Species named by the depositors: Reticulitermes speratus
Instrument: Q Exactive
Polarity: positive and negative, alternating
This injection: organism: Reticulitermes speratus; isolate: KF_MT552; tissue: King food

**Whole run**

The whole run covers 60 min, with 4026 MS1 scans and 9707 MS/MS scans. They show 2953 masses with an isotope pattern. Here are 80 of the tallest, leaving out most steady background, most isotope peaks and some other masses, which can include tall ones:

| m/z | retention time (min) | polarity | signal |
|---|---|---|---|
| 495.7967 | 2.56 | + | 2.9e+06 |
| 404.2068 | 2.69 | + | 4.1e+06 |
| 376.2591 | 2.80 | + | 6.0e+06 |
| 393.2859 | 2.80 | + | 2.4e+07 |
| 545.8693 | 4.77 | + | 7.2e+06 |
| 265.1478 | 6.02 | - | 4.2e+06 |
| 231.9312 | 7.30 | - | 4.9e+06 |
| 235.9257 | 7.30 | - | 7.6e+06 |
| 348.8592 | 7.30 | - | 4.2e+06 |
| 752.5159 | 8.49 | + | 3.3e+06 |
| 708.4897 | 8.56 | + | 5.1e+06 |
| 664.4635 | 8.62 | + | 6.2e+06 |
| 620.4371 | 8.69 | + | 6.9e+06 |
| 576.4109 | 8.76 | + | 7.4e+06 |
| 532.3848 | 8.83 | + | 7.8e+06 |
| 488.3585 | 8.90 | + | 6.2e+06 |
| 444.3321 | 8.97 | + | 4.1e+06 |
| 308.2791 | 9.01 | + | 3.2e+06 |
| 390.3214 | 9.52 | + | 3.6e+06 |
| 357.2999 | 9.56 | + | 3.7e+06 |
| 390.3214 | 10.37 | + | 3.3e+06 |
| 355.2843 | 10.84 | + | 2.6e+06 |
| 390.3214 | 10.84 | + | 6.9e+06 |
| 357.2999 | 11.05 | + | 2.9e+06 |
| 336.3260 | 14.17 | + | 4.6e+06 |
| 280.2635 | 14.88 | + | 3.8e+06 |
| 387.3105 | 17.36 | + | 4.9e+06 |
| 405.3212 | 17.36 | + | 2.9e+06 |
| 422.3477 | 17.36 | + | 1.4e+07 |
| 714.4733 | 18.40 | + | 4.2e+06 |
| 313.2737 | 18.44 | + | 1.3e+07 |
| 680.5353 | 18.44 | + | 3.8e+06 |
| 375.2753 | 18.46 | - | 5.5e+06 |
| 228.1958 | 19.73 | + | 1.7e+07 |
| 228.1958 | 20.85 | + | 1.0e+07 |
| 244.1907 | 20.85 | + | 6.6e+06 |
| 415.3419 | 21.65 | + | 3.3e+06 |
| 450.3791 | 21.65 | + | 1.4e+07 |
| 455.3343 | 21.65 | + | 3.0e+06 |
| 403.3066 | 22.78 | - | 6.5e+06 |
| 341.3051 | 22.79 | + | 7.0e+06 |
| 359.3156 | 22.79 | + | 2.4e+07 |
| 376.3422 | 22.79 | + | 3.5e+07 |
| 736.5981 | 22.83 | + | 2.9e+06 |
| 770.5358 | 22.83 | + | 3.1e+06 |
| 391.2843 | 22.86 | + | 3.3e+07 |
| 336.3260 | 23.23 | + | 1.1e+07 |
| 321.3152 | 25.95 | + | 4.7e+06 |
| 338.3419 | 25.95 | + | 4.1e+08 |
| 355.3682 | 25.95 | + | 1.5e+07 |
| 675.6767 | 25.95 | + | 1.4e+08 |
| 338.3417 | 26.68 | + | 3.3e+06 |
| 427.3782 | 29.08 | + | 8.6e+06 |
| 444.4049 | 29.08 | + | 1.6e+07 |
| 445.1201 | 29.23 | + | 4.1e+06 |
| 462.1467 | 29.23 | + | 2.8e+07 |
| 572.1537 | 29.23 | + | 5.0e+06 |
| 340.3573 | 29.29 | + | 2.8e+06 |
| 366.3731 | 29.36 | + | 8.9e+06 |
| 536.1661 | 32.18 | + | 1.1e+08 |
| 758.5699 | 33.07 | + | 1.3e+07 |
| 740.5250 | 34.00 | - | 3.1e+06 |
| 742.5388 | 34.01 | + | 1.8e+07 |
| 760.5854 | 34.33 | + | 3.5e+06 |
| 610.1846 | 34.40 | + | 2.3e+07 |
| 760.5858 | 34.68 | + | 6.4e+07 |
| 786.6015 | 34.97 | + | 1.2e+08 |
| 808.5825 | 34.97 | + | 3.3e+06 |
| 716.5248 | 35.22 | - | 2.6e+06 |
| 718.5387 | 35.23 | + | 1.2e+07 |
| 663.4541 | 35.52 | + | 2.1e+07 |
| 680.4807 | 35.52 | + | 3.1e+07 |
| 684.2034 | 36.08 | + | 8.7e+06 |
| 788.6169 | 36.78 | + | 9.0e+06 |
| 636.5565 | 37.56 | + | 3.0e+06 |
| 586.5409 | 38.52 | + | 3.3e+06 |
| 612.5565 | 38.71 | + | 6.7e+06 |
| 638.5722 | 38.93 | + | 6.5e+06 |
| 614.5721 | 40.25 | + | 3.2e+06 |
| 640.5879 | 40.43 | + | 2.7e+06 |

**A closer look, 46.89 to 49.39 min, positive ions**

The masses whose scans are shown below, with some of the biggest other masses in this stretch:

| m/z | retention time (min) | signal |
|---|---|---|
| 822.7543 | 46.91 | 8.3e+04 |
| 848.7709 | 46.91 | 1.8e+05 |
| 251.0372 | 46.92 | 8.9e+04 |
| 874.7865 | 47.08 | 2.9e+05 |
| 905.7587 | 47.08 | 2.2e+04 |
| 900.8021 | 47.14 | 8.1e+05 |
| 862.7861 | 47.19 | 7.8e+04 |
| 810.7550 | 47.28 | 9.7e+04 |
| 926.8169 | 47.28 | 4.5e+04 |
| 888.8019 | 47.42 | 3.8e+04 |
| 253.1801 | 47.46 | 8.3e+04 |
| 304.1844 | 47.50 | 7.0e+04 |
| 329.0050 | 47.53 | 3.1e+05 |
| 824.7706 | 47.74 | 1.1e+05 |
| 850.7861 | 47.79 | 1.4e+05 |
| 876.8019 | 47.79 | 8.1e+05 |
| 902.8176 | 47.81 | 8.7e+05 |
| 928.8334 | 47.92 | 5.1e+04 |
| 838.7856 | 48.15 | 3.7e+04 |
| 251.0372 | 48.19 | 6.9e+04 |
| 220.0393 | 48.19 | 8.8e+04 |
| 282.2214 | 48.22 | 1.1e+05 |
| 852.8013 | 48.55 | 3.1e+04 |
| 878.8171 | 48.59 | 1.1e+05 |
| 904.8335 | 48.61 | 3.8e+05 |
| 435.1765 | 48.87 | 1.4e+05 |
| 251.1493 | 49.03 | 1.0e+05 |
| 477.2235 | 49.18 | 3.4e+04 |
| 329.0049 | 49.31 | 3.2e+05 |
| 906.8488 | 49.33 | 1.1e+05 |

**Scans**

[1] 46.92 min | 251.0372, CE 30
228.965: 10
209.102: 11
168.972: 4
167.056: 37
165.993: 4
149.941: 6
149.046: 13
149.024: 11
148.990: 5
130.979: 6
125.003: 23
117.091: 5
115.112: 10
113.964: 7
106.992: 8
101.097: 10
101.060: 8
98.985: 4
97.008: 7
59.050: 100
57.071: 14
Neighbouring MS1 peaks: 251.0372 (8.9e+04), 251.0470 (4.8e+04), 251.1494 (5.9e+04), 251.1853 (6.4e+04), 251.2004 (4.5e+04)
No annotation. The spectrum may be mixed.

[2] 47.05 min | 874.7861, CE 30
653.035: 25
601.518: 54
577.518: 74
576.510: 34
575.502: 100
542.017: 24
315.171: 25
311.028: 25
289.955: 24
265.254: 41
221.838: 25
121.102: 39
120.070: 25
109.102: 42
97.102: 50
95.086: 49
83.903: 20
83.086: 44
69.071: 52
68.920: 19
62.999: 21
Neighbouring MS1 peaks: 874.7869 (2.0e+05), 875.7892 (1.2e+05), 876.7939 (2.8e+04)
Lipid: TG 52:3 (C55H100O6, [M+NH4]+).
Peaks:
  m/z 69.071 C5H9+
  m/z 83.086 C6H11+
  m/z 95.086 C7H11+
  m/z 97.102 C7H13+
  m/z 109.102 C8H13+
  m/z 121.102 C9H13+
  m/z 265.254 C18H33O+

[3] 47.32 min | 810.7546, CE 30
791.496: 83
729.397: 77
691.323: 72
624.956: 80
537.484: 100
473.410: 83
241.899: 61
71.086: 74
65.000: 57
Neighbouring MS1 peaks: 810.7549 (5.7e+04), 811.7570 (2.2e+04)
Best ion formula, uncertain: C50H100NO6+. Some main peaks are unassigned, so the spectrum may be mixed.

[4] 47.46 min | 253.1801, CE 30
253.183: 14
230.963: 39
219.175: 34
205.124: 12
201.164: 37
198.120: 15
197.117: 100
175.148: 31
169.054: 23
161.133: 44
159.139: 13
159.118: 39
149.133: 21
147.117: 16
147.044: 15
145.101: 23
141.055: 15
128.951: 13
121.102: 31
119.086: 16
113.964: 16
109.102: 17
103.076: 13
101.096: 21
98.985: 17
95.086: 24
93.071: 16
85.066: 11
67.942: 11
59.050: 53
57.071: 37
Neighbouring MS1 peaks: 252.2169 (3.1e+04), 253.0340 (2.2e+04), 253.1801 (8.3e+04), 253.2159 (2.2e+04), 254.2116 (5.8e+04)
Ion C15H25O3+, likely [M+H]+ of C15H24O3; structure open.
Peaks:
  m/z 57.071 C4H9+ loss of C11H16O3
  m/z 59.050 C3H7O+ loss of C12H18O2
  m/z 85.066 C5H9O+ loss of C10H16O2
  m/z 93.071 C7H9+ loss of C8H16O3
  m/z 95.086 C7H11+ loss of C8H14O3
  m/z 101.096 C6H13O+ loss of C9H12O2
  m/z 103.076 C5H11O2+ loss of C10H14O
  m/z 109.102 C8H13+ loss of C7H12O3
  m/z 119.086 C9H11+ loss of C6H14O3
  m/z 121.102 C9H13+ loss of C6H12O3
  m/z 141.055 C7H9O3+ loss of C8H16
  m/z 147.117 C11H15+ loss of C4H10O3
  m/z 149.133 C11H17+ loss of C4H8O3
  m/z 159.118 C12H15+
  m/z 159.139 C9H19O2+ loss of C6H6O
  m/z 161.133 C12H17+ loss of C3H8O3
  m/z 175.148 C13H19+ loss of C2H6O3
  m/z 197.117 C11H17O3+ loss of C4H8
  m/z 205.124 C13H17O2+
  m/z 253.183 precursor

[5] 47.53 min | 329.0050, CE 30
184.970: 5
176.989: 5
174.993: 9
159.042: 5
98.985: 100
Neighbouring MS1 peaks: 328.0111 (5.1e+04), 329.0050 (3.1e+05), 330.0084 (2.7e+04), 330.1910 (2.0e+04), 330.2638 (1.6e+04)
Formula candidates: C6H11N4O8P2+ 0.64; C7H11ClN4O7P+ 0.12. The first would be C6H10N4O8P2 as [M+H]+. If C6H11N4O8P2+: assigned product ions: 174.993 C2H9O5P2+, 98.985 H4O4P+.

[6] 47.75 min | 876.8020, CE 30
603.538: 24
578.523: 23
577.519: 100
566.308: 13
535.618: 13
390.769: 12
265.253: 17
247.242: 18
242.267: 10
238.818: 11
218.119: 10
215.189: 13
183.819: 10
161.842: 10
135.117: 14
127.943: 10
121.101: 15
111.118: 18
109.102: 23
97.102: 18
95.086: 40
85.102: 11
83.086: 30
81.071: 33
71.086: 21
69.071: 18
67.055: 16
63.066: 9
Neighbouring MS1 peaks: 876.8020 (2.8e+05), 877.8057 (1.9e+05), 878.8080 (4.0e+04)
Level 3: TG 52:2 | C55H102O6 | [M+NH4]+.
Peaks:
  m/z 67.055 C5H7+
  m/z 69.071 C5H9+
  m/z 71.086 C5H11+
  m/z 81.071 C6H9+
  m/z 83.086 C6H11+
  m/z 85.102 C6H13+
  m/z 95.086 C7H11+
  m/z 97.102 C7H13+
  m/z 109.102 C8H13+
  m/z 111.118 C8H15+
  m/z 121.101 C9H13+
  m/z 135.117 C10H15+
  m/z 218.119 C13H16NO2+
  m/z 247.242 C18H31+
  m/z 265.253 C18H33O+
  m/z 535.618 C38H79+
  m/z 603.538 C39H71O4+

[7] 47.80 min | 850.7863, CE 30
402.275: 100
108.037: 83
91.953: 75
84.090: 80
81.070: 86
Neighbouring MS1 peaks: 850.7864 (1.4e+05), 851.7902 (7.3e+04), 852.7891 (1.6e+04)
Best ion formula, uncertain: C53H104NO6+. Some main peaks are unassigned, so the spectrum may be mixed.

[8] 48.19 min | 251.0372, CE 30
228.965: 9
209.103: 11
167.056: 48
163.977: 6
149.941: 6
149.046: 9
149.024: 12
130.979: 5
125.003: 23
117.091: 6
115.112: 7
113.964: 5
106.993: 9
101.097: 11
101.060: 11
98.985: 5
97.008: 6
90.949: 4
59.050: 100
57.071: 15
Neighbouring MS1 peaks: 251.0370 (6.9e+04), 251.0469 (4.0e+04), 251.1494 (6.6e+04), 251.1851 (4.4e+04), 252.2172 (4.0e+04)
Not annotated. The spectrum may be mixed.

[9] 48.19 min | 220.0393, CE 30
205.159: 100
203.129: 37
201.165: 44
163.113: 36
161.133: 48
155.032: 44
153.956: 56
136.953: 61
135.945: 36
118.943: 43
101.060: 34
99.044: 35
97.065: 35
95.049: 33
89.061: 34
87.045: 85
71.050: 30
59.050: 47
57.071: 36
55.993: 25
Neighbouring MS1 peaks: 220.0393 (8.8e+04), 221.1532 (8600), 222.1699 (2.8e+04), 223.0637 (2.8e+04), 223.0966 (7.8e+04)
Likely iron adduct ion: FeC7H16O4+. This scan alone may not settle the call.

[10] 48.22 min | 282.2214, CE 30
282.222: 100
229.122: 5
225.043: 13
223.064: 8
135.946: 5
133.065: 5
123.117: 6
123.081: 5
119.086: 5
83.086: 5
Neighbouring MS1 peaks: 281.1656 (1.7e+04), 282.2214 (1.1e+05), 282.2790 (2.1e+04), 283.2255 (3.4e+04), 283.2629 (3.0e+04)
Reads as siloxane background ion. This scan alone may not settle the call.

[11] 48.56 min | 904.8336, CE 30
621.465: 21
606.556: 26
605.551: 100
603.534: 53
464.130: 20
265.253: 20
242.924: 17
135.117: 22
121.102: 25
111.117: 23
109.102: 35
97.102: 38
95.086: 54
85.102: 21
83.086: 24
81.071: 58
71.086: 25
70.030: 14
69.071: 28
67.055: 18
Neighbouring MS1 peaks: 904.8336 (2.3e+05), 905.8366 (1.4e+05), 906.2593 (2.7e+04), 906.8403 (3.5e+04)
The ion is C57H110NO6+.
Peaks:
  m/z 67.055 C5H7+
  m/z 69.071 C5H9+
  m/z 71.086 C5H11+
  m/z 81.071 C6H9+
  m/z 83.086 C6H11+
  m/z 85.102 C6H13+
  m/z 95.086 C7H11+
  m/z 97.102 C7H13+
  m/z 109.102 C8H13+
  m/z 111.117 C8H15+
  m/z 121.102 C9H13+
  m/z 135.117 C10H15+
  m/z 265.253 C18H33O+
  m/z 605.551 C39H73O4+

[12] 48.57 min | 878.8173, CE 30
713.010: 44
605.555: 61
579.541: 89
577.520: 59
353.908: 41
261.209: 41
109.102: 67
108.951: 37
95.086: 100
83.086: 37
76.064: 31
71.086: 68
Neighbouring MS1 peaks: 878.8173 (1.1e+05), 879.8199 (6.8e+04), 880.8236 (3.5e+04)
The ion is C55H108NO6+. Likely class: Glycerolipids.
Peaks:
  m/z 71.086 C5H11+
  m/z 83.086 C6H11+
  m/z 95.086 C7H11+
  m/z 109.102 C8H13+
  m/z 261.209 C17H27NO+•
  m/z 577.520 C37H69O4+

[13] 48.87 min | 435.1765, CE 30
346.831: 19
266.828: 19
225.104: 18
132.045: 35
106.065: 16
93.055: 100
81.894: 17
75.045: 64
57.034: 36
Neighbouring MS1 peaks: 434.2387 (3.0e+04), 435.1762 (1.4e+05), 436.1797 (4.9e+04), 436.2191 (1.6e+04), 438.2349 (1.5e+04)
Best ion formula, uncertain: C21H27N2O8+.
Ranked candidates for C21H26N2O8 [M+H]+:
  O=C(Nc1ccc(Cc2ccc(NC(=O)OCC(O)CO)cc2)cc1)OCC(O)CO (in silico) 0.18
  none of these 0.82
Peaks:
  m/z 57.034 C3H5O+
  m/z 75.045 C3H7O2+
  m/z 93.055 C3H9O3+
  m/z 106.065 C7H8N+
  m/z 132.045 C8H6NO+

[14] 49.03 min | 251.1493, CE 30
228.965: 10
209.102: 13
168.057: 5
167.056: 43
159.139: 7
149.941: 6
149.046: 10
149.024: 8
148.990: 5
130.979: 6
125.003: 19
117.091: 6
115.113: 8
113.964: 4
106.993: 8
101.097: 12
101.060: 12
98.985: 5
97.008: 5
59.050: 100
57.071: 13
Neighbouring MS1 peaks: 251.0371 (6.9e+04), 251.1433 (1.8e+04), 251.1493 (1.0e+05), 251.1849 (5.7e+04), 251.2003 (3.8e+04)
Unknown. The spectrum may be mixed.

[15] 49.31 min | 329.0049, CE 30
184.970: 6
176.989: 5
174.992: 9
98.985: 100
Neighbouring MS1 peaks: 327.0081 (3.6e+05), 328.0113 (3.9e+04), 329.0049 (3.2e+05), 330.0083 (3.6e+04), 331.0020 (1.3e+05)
Formula candidates: C6H11N4O8P2+ 0.29; C7H11ClN4O7P+ 0.09.

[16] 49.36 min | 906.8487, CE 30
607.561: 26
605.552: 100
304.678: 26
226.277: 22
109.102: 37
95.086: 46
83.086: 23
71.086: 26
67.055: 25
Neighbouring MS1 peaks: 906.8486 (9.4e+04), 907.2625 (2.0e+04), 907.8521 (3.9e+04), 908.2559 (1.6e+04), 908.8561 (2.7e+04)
Ion C57H112NO6+, likely [M+NH4]+ of C57H108O6; structure open. Likely class: Glycerolipids.
Peaks:
  m/z 67.055 C5H7+
  m/z 71.086 C5H11+
  m/z 83.086 C6H11+
  m/z 95.086 C7H11+
  m/z 109.102 C8H13+
  m/z 605.552 C39H73O4+

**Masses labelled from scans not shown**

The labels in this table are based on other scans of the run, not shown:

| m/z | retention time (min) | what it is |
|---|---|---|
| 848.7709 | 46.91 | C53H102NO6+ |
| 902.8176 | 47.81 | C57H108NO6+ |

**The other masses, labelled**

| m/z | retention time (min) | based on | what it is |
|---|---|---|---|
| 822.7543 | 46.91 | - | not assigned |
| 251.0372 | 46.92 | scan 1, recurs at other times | not assigned (perhaps background, or a peak's tail) |
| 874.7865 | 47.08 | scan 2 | TG 52:3, C55H100O6 [M+NH4]+ |
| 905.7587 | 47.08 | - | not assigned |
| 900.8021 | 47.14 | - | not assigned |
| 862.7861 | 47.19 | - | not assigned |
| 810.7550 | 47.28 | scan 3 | tentatively C50H100NO6+ (the spectrum may be mixed) |
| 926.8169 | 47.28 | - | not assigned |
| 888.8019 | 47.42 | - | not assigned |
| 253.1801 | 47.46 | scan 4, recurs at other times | probably C15H24O3 [M+H]+ (perhaps background, or a peak's tail) |
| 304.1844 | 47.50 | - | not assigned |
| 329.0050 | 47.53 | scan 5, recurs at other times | not assigned (perhaps background, or a peak's tail) |
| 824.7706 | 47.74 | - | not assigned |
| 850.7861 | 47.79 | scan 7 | tentatively C53H104NO6+ (the spectrum may be mixed) |
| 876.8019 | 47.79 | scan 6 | TG 52:2, C55H102O6 [M+NH4]+ |
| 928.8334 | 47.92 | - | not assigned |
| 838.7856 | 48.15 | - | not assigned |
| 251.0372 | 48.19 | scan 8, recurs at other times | not assigned (perhaps background, or a peak's tail) |
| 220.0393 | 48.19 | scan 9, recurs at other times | probably an iron adduct ion (perhaps background, or a peak's tail) |
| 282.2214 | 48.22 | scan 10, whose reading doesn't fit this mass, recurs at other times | not assigned (perhaps background, or a peak's tail) |
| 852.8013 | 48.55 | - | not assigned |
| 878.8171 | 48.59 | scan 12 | C55H108NO6+ |
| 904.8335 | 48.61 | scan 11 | C57H110NO6+ |
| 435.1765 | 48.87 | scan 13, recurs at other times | tentatively C21H27N2O8+ (perhaps background, or a peak's tail) |
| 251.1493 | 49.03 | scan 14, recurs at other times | not assigned (perhaps background, or a peak's tail) |
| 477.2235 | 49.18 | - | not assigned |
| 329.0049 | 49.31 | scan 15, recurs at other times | not assigned (perhaps background, or a peak's tail) |
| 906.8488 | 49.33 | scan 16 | probably C57H108O6 [M+NH4]+ |